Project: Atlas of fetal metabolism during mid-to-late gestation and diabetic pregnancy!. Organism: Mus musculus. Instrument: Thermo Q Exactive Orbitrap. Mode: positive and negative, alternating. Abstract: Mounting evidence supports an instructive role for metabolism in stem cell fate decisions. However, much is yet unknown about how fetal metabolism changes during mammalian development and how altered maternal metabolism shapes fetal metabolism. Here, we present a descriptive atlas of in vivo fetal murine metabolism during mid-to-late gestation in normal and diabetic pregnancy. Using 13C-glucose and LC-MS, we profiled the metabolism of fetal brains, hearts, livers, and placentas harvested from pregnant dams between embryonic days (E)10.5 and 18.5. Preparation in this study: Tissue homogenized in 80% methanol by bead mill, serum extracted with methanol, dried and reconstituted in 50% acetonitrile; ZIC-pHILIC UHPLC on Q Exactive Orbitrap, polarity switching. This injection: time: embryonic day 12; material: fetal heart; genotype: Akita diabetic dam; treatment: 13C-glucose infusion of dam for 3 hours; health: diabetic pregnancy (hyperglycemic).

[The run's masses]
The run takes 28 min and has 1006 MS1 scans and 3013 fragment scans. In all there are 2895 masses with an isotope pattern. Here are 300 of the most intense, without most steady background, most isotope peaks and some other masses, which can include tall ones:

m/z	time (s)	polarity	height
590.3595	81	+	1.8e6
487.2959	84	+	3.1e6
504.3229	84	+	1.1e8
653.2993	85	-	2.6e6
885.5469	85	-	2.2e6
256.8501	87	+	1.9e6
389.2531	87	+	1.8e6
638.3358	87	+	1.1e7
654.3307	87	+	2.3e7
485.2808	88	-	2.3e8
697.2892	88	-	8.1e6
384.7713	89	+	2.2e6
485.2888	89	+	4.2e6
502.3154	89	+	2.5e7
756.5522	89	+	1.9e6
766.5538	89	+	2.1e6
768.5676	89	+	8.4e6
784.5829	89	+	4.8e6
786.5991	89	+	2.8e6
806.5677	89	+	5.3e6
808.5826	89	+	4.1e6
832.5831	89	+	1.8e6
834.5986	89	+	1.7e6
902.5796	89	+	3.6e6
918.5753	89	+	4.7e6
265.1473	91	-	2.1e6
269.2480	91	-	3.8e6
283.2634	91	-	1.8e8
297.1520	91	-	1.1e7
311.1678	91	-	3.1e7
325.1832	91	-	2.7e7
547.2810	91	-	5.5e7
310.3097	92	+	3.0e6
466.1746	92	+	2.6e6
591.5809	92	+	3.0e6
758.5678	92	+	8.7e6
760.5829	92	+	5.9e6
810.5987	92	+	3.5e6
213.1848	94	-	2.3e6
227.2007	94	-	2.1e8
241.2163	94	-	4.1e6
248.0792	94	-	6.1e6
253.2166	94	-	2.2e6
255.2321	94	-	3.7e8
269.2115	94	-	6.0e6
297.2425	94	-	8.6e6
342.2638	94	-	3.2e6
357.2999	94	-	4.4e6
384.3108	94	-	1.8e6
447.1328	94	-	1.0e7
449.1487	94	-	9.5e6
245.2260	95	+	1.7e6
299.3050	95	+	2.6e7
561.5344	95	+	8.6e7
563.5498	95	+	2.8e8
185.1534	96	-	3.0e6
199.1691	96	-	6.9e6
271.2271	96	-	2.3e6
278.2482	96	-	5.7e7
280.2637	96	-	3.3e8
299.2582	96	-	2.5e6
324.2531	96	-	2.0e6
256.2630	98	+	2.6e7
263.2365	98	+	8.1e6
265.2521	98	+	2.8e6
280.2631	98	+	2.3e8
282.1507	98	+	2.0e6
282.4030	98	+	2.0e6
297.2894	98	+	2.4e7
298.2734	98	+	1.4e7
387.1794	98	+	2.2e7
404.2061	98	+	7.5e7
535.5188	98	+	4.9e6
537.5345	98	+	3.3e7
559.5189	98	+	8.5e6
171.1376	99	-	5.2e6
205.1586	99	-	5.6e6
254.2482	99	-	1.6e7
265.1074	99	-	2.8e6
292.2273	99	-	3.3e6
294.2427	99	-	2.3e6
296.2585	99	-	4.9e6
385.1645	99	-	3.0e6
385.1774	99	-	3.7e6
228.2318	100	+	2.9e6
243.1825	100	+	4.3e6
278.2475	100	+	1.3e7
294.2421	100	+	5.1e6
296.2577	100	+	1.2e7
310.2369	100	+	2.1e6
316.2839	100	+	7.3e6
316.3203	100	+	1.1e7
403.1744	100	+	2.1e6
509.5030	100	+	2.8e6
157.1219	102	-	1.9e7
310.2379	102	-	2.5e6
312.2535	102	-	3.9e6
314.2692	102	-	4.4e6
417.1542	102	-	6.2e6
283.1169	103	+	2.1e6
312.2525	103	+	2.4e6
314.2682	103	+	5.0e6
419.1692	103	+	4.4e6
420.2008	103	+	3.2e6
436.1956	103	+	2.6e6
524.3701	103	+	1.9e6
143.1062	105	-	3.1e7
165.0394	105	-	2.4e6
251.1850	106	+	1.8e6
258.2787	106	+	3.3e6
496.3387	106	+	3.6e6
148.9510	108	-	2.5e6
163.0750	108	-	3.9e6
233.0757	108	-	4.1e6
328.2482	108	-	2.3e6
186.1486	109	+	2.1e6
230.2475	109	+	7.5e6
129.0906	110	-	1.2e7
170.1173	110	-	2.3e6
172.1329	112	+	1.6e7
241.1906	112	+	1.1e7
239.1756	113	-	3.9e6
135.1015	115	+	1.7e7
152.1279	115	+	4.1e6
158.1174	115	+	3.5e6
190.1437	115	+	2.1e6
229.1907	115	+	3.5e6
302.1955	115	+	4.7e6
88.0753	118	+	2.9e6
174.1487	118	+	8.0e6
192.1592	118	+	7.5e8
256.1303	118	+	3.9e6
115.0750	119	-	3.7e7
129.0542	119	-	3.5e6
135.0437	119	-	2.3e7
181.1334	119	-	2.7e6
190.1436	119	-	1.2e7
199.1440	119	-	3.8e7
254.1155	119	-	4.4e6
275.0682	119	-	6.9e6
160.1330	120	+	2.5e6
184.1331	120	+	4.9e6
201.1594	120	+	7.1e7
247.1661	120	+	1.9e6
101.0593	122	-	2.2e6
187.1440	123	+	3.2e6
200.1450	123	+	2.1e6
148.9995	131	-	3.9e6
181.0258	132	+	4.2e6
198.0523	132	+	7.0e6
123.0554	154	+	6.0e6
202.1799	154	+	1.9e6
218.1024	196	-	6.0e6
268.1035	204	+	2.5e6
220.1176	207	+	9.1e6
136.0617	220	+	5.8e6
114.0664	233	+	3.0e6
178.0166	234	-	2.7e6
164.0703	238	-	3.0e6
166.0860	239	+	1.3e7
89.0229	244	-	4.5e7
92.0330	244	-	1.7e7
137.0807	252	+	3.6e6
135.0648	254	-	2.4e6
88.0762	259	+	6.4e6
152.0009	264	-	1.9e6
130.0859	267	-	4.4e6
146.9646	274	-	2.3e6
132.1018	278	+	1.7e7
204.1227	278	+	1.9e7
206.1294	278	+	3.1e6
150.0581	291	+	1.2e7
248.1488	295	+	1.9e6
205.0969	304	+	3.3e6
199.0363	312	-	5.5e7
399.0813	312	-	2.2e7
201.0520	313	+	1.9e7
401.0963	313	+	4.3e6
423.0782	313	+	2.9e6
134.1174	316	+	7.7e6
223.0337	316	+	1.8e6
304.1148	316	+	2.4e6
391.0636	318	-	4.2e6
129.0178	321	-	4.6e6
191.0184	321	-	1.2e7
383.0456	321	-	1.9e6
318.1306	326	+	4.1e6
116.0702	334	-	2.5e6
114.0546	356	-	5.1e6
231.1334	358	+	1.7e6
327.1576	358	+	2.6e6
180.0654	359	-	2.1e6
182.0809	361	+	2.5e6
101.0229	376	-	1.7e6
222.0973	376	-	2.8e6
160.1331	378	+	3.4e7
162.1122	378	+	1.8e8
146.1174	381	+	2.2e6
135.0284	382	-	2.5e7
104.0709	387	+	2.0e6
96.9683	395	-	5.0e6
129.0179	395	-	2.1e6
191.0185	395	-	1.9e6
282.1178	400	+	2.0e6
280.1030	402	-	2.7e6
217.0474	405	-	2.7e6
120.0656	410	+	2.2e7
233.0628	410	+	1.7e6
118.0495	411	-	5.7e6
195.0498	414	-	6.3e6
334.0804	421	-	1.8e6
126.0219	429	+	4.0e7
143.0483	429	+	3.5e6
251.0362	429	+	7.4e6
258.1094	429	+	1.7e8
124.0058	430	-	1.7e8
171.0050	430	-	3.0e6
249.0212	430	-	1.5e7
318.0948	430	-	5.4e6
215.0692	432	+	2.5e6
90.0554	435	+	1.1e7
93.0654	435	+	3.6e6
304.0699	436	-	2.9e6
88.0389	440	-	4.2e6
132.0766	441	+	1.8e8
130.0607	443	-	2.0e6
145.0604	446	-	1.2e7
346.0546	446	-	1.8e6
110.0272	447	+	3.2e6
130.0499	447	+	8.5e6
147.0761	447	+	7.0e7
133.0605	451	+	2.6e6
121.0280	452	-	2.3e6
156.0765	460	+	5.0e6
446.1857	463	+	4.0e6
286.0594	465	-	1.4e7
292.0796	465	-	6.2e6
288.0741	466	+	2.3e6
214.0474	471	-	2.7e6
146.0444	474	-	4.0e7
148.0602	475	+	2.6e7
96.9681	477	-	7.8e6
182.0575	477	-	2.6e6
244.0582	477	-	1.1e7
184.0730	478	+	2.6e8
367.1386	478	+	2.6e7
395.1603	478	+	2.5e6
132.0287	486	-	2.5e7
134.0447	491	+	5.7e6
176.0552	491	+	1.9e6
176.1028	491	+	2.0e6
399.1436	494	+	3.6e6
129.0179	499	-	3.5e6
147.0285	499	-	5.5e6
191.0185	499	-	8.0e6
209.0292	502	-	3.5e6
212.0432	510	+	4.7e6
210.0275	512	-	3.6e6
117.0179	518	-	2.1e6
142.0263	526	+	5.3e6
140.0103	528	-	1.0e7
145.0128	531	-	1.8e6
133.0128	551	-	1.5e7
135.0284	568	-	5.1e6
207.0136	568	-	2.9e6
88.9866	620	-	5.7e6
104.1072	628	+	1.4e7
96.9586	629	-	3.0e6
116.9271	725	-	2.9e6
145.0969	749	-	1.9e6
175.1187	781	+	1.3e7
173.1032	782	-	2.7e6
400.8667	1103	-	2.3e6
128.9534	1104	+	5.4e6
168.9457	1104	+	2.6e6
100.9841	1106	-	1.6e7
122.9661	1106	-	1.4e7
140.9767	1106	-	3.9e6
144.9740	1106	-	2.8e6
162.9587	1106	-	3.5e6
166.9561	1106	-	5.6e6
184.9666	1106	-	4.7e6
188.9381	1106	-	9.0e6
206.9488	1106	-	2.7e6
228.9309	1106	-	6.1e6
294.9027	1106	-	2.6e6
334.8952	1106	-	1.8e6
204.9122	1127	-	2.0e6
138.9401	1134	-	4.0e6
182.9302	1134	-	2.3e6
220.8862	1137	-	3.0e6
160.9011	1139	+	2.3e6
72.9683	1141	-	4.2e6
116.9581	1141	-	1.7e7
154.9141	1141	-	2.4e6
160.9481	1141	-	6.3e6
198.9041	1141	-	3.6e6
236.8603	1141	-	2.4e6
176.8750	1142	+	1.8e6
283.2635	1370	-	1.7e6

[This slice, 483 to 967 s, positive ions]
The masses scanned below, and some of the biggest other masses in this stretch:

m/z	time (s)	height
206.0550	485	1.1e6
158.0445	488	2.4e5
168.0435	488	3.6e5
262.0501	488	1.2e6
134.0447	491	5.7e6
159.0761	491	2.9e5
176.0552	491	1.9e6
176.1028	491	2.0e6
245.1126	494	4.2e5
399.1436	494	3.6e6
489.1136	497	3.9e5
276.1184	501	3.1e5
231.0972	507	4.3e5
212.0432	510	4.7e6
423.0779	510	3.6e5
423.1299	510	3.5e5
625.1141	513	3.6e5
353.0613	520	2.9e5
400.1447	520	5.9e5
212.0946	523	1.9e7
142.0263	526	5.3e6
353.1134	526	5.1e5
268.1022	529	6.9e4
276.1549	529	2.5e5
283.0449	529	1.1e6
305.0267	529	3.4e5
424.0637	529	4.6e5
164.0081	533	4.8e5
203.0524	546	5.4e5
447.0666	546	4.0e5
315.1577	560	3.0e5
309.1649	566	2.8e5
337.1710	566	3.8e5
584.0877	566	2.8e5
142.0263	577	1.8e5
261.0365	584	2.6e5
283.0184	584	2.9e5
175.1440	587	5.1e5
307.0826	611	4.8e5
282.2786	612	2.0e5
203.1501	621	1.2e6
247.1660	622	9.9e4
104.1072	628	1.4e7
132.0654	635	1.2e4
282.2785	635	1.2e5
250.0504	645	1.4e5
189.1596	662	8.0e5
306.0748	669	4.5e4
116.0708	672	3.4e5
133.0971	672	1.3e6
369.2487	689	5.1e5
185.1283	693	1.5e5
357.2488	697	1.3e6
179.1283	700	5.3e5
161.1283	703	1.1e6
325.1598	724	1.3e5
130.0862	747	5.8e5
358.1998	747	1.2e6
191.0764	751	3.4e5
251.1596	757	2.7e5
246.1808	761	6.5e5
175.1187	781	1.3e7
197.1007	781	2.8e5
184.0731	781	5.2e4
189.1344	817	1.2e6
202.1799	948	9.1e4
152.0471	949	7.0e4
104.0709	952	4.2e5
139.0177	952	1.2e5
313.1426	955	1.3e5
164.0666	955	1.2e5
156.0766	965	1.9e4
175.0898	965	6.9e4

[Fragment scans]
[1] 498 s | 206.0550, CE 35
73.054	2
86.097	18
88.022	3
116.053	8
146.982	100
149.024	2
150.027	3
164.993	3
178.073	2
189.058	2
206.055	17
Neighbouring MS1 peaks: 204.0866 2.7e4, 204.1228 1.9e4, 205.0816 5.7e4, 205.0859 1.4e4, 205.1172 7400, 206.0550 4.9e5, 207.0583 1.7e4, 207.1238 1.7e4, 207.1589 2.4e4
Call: Likely Phosphocholine, C[N+](C)(C)CCOP(=O)([O-])O (C5H14NO4P, [M+Na]+). Likely class: Organic phosphoric acids and derivatives.
Ranked candidates for C5H14NO4P [M+Na]+: Phosphocholine, C[N+](C)(C)CCOP(=O)([O-])O 88% | something else 12%
Assigned peaks: 86.097 = C5H12N+ (loss of H2NaO4P) | 146.982 = C2H5NaO4P+ (loss of C3H9N) | 206.055 = C5H14NNaO4P+ precursor

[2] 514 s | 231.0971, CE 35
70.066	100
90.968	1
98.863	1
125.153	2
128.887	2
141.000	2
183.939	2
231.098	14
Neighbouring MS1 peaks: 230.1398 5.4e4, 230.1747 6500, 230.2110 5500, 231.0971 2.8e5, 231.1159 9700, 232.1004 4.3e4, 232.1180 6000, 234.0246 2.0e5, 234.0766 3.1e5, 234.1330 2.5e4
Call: Tentative composition C9H15N2O5+.
Assigned peaks: 70.066 = C4H8N+ (loss of C5H7NO5) | 231.098 = C9H15N2O5+ precursor

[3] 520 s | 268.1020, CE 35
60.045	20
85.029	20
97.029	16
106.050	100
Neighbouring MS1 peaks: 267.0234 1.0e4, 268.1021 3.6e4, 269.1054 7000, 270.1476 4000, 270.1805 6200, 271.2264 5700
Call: C9H18NO8+; most likely C9H17NO8 as [M+H]+. No structure assigned.
Ranked candidates for C9H17NO8 [M+H]+: NC(=O)C(CO)OC1OC(CO)C(O)C(O)C1O 33% | O-(alpha-mannosyl)-serine, NC(COC1OC(CO)C(O)C(O)C1O)C(=O)O 9% | something else 58%
Assigned peaks: 60.045 = C2H6NO+ | 85.029 = C4H5O2+ (loss of C5H13NO6) | 97.029 = C5H5O2+ | 106.050 = C3H8NO3+ (loss of C6H10O5)

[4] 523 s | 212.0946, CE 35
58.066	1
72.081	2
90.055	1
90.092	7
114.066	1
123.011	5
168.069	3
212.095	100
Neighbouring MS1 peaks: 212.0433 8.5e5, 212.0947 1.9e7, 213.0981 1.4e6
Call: Ion formula C7H18NO4S+; adduct and structure open. Likely class: Organic sulfonic acids and derivatives.
Assigned peaks: 58.066 = C3H8N+ (loss of C4H10O4S) | 72.081 = C4H10N+ (loss of C3H8O4S) | 90.055 = C3H8NO2+ (loss of C4H10O2S) | 90.092 = C4H12NO+ (loss of C3H6O3S) | 123.011 = C3H7O3S+ (loss of C4H11NO) | 168.069 = C5H14NO3S+ (loss of C2H4O) | 212.095 = C7H18NO4S+ precursor

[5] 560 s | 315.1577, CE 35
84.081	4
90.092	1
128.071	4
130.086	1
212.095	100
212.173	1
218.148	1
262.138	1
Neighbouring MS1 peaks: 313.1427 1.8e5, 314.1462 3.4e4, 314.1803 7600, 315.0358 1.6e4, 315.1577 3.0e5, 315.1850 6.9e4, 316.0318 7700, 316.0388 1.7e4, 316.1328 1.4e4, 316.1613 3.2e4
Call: Ranked ion formulas (unconfirmed): C13H24N4O3P+, score 0.23.

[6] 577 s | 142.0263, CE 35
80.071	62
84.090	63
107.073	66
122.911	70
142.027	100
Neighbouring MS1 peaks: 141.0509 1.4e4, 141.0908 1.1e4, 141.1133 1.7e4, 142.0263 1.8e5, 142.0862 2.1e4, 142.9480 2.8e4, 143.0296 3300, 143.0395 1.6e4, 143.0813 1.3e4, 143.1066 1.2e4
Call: Tentative composition C2H9NO4P+.

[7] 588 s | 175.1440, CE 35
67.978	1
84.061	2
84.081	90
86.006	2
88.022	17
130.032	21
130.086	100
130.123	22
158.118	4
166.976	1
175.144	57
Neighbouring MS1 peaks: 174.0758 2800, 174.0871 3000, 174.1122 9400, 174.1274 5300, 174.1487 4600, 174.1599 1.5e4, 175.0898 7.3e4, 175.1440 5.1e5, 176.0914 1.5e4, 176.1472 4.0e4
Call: C8H19N2O2+; most likely C8H18N2O2 as [M+H]+. No structure assigned.
Ranked candidates for C8H18N2O2 [M+H]+: N6,N6-Dimethyllysine, CN(C)CCCCC(N)C(=O)O 38% | 2-amino-6-(ethylamino)hexanoic acid, CCNCCCCC(N)C(=O)O 5% | something else 57%
Assigned peaks: 84.081 = C5H10N+ (loss of C3H9NO2) | 130.086 = C6H12NO2+ (loss of C2H7N) | 130.123 = C7H16NO+ (loss of CH3NO) | 158.118 = C8H16NO2+ (loss of NH3) | 175.144 = C8H19N2O2+ precursor

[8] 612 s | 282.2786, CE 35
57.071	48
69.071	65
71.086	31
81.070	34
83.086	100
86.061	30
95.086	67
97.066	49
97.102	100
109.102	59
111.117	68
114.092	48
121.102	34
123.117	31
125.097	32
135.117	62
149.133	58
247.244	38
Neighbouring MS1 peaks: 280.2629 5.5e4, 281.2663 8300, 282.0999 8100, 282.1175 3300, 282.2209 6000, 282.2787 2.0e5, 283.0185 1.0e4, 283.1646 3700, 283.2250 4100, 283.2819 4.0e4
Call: C18H36NO+; most likely C18H35NO as [M+H]+. No structure assigned. Likely class: Fatty Acyls.
Assigned peaks: 57.071 = C4H9+ | 69.071 = C5H9+ | 71.086 = C5H11+ | 81.070 = C6H9+ | 83.086 = C6H11+ (loss of C12H25NO) | 86.061 = C4H8NO+ (loss of C14H28) | 95.086 = C7H11+ (loss of C11H25NO) | 97.066 = C6H9O+ (loss of C12H27N) | 97.102 = C7H13+ (loss of C11H23NO) | 109.102 = C8H13+ (loss of C10H23NO) | 111.117 = C8H15+ (loss of C10H21NO) | 114.092 = C6H12NO+ (loss of C12H24) | 121.102 = C9H13+ | 123.117 = C9H15+ (loss of C9H21NO) | 125.097 = C8H13O+ (loss of C10H23N) | 135.117 = C10H15+ | 149.133 = C11H17+ | 247.244 = C18H31+ (loss of H2O + NH3)

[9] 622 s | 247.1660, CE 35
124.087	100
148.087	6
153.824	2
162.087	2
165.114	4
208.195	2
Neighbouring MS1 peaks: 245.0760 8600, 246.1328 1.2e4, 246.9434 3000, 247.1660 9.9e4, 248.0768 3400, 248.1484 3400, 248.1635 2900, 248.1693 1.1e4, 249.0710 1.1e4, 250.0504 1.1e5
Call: Tentative composition C12H19N6+.
Assigned peaks: 124.087 = C6H10N3+ (loss of C6H9N3) | 148.087 = C8H10N3+ (loss of C4H9N3) | 165.114 = C8H13N4+ (loss of C4H6N2)

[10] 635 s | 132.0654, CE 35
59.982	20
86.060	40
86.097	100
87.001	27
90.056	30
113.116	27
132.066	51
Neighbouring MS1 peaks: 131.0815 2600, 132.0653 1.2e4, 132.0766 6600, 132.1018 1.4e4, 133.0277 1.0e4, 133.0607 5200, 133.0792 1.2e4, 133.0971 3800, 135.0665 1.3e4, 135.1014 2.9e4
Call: C5H10NO3+; most likely C5H9NO3 as [M+H]+. No structure assigned. Much of the strong signal is not assigned to this ion. The spectrum may be mixed.

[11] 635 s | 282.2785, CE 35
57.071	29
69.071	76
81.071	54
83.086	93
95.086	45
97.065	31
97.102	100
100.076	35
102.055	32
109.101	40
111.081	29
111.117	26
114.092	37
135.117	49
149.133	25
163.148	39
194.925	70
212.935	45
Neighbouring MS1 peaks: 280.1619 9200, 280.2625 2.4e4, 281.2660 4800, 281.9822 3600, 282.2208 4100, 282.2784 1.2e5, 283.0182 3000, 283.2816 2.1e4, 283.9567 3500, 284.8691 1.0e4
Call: C18H36NO+; most likely C18H35NO as [M+H]+. No structure assigned. Likely class: Fatty Acyls.
Assigned peaks: 57.071 = C4H9+ | 69.071 = C5H9+ | 81.071 = C6H9+ | 83.086 = C6H11+ (loss of C12H25NO) | 95.086 = C7H11+ (loss of C11H25NO) | 97.065 = C6H9O+ (loss of C12H27N) | 97.102 = C7H13+ (loss of C11H23NO) | 100.076 = C5H10NO+ (loss of C13H26) | 109.101 = C8H13+ (loss of C10H23NO) | 111.081 = C7H11O+ (loss of C11H25N) | 111.117 = C8H15+ (loss of C10H21NO) | 114.092 = C6H12NO+ (loss of C12H24) | 135.117 = C10H15+ | 149.133 = C11H17+

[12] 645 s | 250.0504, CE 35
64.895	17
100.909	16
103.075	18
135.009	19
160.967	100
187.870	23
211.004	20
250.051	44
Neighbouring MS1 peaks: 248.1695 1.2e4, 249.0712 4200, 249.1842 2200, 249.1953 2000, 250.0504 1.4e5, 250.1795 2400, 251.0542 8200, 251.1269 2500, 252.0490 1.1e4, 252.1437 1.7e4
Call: Likely inorganic or metal-containing ion.

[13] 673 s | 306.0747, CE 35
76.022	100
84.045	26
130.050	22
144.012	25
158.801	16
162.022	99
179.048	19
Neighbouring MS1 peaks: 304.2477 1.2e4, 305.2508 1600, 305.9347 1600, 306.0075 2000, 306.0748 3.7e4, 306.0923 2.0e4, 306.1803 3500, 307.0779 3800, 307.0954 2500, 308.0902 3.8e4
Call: Ion formula C10H16N3O6S+; adduct and structure open. A better scan would help confirm this.
Assigned peaks: 76.022 = C2H6NS+ | 84.045 = C4H6NO+ | 130.050 = C5H8NO3+ (loss of C5H8N2O3S) | 144.012 = C5H6NO2S+ (loss of C5H10N2O4) | 162.022 = C5H8NO3S+ (loss of C5H8N2O3) | 179.048 = C5H11N2O3S+ (loss of C5H5NO3)

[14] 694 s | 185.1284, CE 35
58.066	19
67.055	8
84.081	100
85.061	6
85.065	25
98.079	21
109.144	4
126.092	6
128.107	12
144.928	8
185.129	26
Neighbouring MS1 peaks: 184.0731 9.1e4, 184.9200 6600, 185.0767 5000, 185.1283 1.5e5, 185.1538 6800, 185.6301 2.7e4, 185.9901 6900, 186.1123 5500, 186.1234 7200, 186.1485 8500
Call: C9H17N2O2+; most likely C9H16N2O2 as [M+H]+. No structure assigned.
Assigned peaks: 58.066 = C3H8N+ (loss of C6H9NO2) | 67.055 = C5H7+ (loss of C4H10N2O2) | 84.081 = C5H10N+ (loss of C4H7NO2) | 85.065 = C5H9O+ (loss of C4H8N2O) | 126.092 = C7H12NO+ (loss of C2H5NO) | 128.107 = C7H14NO+ (loss of C2H3NO) | 185.129 = C9H17N2O2+ precursor

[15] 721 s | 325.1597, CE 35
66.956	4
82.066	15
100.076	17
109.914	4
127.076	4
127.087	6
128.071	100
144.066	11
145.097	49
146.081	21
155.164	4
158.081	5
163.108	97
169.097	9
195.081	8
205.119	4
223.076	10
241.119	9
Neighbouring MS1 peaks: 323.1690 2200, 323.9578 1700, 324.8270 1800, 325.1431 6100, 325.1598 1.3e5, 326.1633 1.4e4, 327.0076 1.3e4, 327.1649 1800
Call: [M+H]+ of C12H24N2O8; probably 5-(beta-galactosyloxy)-lysine, NCC(CCC(N)C(=O)O)OC1OC(CO)C(O)C(O)C1O or a near isomer.
Assigned peaks: 82.066 = C5H8N+ | 100.076 = C5H10NO+ | 127.076 = C7H11O2+ (loss of C5H14N2O6) | 127.087 = C6H11N2O+ (loss of C6H14O7) | 128.071 = C6H10NO2+ (loss of C6H15NO6) | 144.066 = C6H10NO3+ (loss of C6H15NO5) | 145.097 = C6H13N2O2+ (loss of C6H12O6) | 146.081 = C6H12NO3+ (loss of C6H13NO5) | 158.081 = C7H12NO3+ (loss of C5H13NO5) | 163.108 = C6H15N2O3+ (loss of C6H10O5) | 169.097 = C8H13N2O2+ | 241.119 = C11H17N2O4+

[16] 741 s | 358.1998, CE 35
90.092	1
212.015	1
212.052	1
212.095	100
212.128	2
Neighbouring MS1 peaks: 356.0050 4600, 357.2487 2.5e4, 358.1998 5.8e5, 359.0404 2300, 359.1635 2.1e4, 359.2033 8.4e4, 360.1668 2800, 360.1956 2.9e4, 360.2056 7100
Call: Unassigned.

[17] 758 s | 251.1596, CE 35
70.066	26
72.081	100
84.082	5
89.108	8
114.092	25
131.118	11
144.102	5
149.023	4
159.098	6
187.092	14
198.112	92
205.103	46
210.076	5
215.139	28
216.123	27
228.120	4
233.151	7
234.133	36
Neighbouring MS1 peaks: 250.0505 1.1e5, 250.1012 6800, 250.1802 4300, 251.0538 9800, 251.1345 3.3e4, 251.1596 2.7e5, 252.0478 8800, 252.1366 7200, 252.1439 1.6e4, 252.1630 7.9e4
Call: Mass differences fit NH3 to 234.133, H2O + NH3 to 216.123, 2 H2O to 215.139. Fragments with one fitting formula: 89.108 C4H13N2+, 84.082 C5H10N+, 72.081 C4H10N+, 70.066 C4H8N+. Commonly read as 70.066 (proline immonium), though other structures fit.

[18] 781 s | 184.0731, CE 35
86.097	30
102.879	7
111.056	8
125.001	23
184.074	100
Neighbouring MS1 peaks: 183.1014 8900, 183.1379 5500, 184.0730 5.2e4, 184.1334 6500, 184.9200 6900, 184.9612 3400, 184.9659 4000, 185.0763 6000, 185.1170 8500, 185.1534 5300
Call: Tentative composition C5H15NO4P+.
Assigned peaks: 86.097 = C5H12N+ (loss of H3PO4) | 125.001 = C2H6O4P+ (loss of C3H9N) | 184.074 = C5H15NO4P+ precursor

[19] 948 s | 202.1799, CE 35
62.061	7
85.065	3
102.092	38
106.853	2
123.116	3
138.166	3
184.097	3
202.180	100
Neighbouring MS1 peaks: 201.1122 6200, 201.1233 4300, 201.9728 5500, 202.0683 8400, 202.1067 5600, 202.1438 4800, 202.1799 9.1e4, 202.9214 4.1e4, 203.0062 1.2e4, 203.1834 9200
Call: Likely 4-Hydroxy-1-(2-hydroxyethyl)-2,2,6,6-tetramethylpiperidine, CC1(C)CC(O)CC(C)(C)N1CCO (C11H23NO2, [M+H]+). Likely class: Piperidines.
Ranked candidates for C11H23NO2 [M+H]+: 4-Hydroxy-1-(2-hydroxyethyl)-2,2,6,6-tetramethylpiperidine, CC1(C)CC(O)CC(C)(C)N1CCO 77% | 1-(2-hydroxyethyl)-2,2,5,6-tetramethylpiperidin-4-ol, CC1C(O)CC(C)(C)N(CCO)C1C 4% | 1-(2-hydroxyethyl)-2,2,5,5-tetramethylpiperidin-4-ol, CC1(C)CN(CCO)C(C)(C)CC1O 4% | something else 15%
Assigned peaks: 62.061 = C2H8NO+ (loss of C9H16O) | 85.065 = C5H9O+ (loss of C6H15NO) | 102.092 = C5H12NO+ (loss of C6H12O) | 123.116 = C9H15+ | 202.180 = C11H24NO2+ precursor

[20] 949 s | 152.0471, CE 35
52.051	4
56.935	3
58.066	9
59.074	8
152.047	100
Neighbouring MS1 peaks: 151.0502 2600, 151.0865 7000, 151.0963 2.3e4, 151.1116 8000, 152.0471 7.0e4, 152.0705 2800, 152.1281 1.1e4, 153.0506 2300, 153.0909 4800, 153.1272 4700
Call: Tentative composition C6H11KNO+. This ion alone may not settle the call.
Assigned peaks: 58.066 = C3H8N+ (loss of C3H3KO) | 152.047 = C6H11KNO+ precursor

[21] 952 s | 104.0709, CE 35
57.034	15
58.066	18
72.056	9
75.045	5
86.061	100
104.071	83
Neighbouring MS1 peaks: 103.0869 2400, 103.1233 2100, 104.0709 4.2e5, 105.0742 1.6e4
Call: Tentatively 3-aminoisobutanoic acid, CC(CN)C(=O)O (C4H9NO2, [M+H]+).
Ranked candidates for C4H9NO2 [M+H]+: 3-aminoisobutanoic acid, CC(CN)C(=O)O 62% | something else 38%
Assigned peaks: 57.034 = C3H5O+ (loss of CH5NO) | 58.066 = C3H8N+ (loss of CH2O2) | 75.045 = C3H7O2+ (loss of CH3N) | 86.061 = C4H8NO+ (loss of H2O) | 104.071 = C4H10NO2+ precursor

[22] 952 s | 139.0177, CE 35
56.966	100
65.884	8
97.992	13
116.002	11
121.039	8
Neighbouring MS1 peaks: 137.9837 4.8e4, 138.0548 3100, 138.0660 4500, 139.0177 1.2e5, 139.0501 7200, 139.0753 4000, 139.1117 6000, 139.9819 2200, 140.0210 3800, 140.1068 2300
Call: Likely calcium adduct ion: CaC4H7N2O+. A better scan would help confirm this.

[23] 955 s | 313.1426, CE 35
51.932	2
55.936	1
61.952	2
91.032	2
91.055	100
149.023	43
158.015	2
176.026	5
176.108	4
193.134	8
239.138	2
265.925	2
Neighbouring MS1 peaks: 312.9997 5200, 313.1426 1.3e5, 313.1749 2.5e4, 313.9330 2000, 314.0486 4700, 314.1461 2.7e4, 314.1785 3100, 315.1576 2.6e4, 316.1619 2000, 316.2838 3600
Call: [M+H]+ of C19H20O4; probably Benzyl butyl phthalate, CCCCOC(=O)c1ccccc1C(=O)OCc1ccccc1 or a near isomer. Likely class: Benzene and substituted derivatives.
Assigned peaks: 91.055 = C7H7+ | 149.023 = C8H5O3+ (loss of C11H16O)

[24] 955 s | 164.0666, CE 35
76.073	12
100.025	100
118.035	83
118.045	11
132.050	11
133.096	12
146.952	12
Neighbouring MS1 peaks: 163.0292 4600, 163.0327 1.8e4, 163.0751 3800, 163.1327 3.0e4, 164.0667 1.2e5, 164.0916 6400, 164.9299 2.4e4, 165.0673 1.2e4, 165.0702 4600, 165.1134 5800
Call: Likely magnesium adduct ion: MgC6H10N3O+. A better scan would help confirm this.

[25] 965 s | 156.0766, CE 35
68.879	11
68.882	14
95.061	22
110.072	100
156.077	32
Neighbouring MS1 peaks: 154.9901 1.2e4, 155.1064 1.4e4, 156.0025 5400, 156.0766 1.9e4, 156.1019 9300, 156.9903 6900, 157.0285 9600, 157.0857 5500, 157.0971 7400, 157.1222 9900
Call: C6H10N3O2+; most likely C6H9N3O2 as [M+H]+. No structure assigned. The spectrum may be mixed.
Ranked candidates for C6H9N3O2 [M+H]+: histidine, NC(Cc1c[nH]cn1)C(=O)O 38% | 3-Imidazolyl-alanine, NC(Cc1ncc[nH]1)C(=O)O 5% | Cc1ncc(N)n1CC(=O)O (in silico) 4% | something else 53%
Assigned peaks: 95.061 = C5H7N2+ (loss of CH3NO2) | 110.072 = C5H8N3+ (loss of CH2O2) | 156.077 = C6H10N3O2+ precursor

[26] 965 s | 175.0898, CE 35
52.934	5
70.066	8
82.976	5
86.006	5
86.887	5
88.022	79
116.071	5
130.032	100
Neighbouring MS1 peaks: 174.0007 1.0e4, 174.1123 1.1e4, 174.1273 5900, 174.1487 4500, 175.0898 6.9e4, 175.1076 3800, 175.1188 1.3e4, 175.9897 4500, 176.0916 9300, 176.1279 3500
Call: Tentatively N,N-dimethylmorpholine-4-carbothioamide, CN(C)C(=S)N1CCOCC1 (C7H14N2OS, [M+H]+).
Ranked candidates for C7H14N2OS [M+H]+: N,N-dimethylmorpholine-4-carbothioamide, CN(C)C(=S)N1CCOCC1 58% | something else 42%
Assigned peaks: 70.066 = C4H8N+ (loss of C3H7NOS) | 86.006 = C3H4NS+ (loss of C4H11NO) | 88.022 = C3H6NS+ (loss of C4H9NO) | 130.032 = C5H8NOS+ (loss of C2H7N)

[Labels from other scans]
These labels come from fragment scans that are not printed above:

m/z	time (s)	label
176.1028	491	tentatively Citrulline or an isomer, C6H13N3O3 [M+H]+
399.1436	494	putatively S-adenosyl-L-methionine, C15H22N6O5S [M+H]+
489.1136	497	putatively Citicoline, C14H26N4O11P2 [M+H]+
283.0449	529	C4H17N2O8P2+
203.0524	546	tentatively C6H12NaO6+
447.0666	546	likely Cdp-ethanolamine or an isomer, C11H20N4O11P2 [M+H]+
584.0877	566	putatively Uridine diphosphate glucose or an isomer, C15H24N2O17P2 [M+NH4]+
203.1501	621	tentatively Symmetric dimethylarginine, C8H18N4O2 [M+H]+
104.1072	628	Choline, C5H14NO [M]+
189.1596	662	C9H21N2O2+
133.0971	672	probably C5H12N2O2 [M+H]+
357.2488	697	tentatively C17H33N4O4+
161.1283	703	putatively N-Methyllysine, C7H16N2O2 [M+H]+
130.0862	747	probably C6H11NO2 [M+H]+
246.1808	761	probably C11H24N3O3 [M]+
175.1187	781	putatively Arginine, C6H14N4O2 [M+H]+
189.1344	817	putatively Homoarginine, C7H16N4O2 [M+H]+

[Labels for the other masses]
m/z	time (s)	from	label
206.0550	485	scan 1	likely Phosphocholine, C5H14NO4P [M+Na]+
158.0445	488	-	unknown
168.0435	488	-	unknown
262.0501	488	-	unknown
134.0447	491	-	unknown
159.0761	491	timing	probably [M+H-NH3]+ of the molecule that gives 176.1028 (tentatively Citrulline or an isomer)
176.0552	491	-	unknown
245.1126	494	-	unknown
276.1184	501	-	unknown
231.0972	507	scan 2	tentatively C9H15N2O5+
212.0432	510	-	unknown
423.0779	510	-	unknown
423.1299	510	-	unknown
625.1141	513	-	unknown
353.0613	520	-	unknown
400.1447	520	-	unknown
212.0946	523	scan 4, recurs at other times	C7H18NO4S+ (perhaps background, or a peak's tail)
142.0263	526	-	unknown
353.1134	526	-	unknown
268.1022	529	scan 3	probably C9H17NO8 [M+H]+
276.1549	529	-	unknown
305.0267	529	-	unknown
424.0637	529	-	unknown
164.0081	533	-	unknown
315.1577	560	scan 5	unknown
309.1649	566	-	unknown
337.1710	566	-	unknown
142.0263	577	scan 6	tentatively C2H9NO4P+
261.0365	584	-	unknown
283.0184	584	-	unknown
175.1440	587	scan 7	probably C8H18N2O2 [M+H]+
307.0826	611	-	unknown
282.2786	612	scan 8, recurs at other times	probably C18H35NO [M+H]+ (perhaps background, or a peak's tail)
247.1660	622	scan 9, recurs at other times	tentatively C12H19N6+ (perhaps background, or a peak's tail)
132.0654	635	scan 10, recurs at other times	probably C5H9NO3 [M+H]+ (the spectrum may be mixed) (perhaps background, or a peak's tail)
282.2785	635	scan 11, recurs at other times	probably C18H35NO [M+H]+ (perhaps background, or a peak's tail)
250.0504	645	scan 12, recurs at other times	probably an inorganic or metal-containing ion (perhaps background, or a peak's tail)
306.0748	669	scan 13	probably C10H16N3O6S+
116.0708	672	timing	probably [M+H-NH3]+ of the molecule that gives 133.0971 (C5H12N2O2)
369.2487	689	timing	probably [2M+H]+ of the molecule that gives 185.1283 (C9H16N2O2)
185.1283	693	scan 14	probably C9H16N2O2 [M+H]+
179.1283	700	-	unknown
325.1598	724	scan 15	likely 5-(beta-galactosyloxy)-lysine or an isomer, C12H24N2O8 [M+H]+
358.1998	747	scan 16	unknown
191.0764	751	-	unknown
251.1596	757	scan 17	unknown
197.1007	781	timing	probably [M+Na]+ of the molecule that gives 175.1187 (putatively Arginine)
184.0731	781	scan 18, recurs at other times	tentatively C5H15NO4P+ (perhaps background, or a peak's tail)
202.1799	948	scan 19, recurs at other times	likely 4-Hydroxy-1-(2-hydroxyethyl)-2,2,6,6-tetramethylpiperidine, C11H23NO2 [M+H]+, usually a lab contaminant (perhaps background, or a peak's tail)
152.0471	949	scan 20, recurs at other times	tentatively C6H11KNO+ (perhaps background, or a peak's tail)
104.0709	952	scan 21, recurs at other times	tentatively 3-aminoisobutanoic acid, C4H9NO2 [M+H]+ (perhaps background, or a peak's tail)
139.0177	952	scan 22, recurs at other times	probably a calcium adduct ion (perhaps background, or a peak's tail)
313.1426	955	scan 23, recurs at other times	likely Benzyl butyl phthalate or an isomer, C19H20O4 [M+H]+, usually a lab contaminant (perhaps background, or a peak's tail)
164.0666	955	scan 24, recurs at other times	probably a magnesium adduct ion (perhaps background, or a peak's tail)
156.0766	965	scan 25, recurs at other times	probably C6H9N3O2 [M+H]+ (the spectrum may be mixed) (perhaps background, or a peak's tail)
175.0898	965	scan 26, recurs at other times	tentatively N,N-dimethylmorpholine-4-carbothioamide, C7H14N2OS [M+H]+ (perhaps background, or a peak's tail)

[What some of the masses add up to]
- At 491 s, 2 masses probably come from one molecule, tentatively Citrulline or an isomer (C6H13N3O3): 176.1028 [M+H]+ and 159.0761 [M+H-NH3]+.
- At 672 s, 2 masses probably come from one molecule, C5H12N2O2: 133.0971 [M+H]+ and 116.0708 [M+H-NH3]+.
- At 693 s, 2 masses probably come from one molecule, C9H16N2O2: 185.1283 [M+H]+ and 369.2487 [2M+H]+.
- At 781 s, 2 masses probably come from one molecule, putatively Arginine (C6H14N4O2): 175.1187 [M+H]+ and 197.1007 [M+Na]+.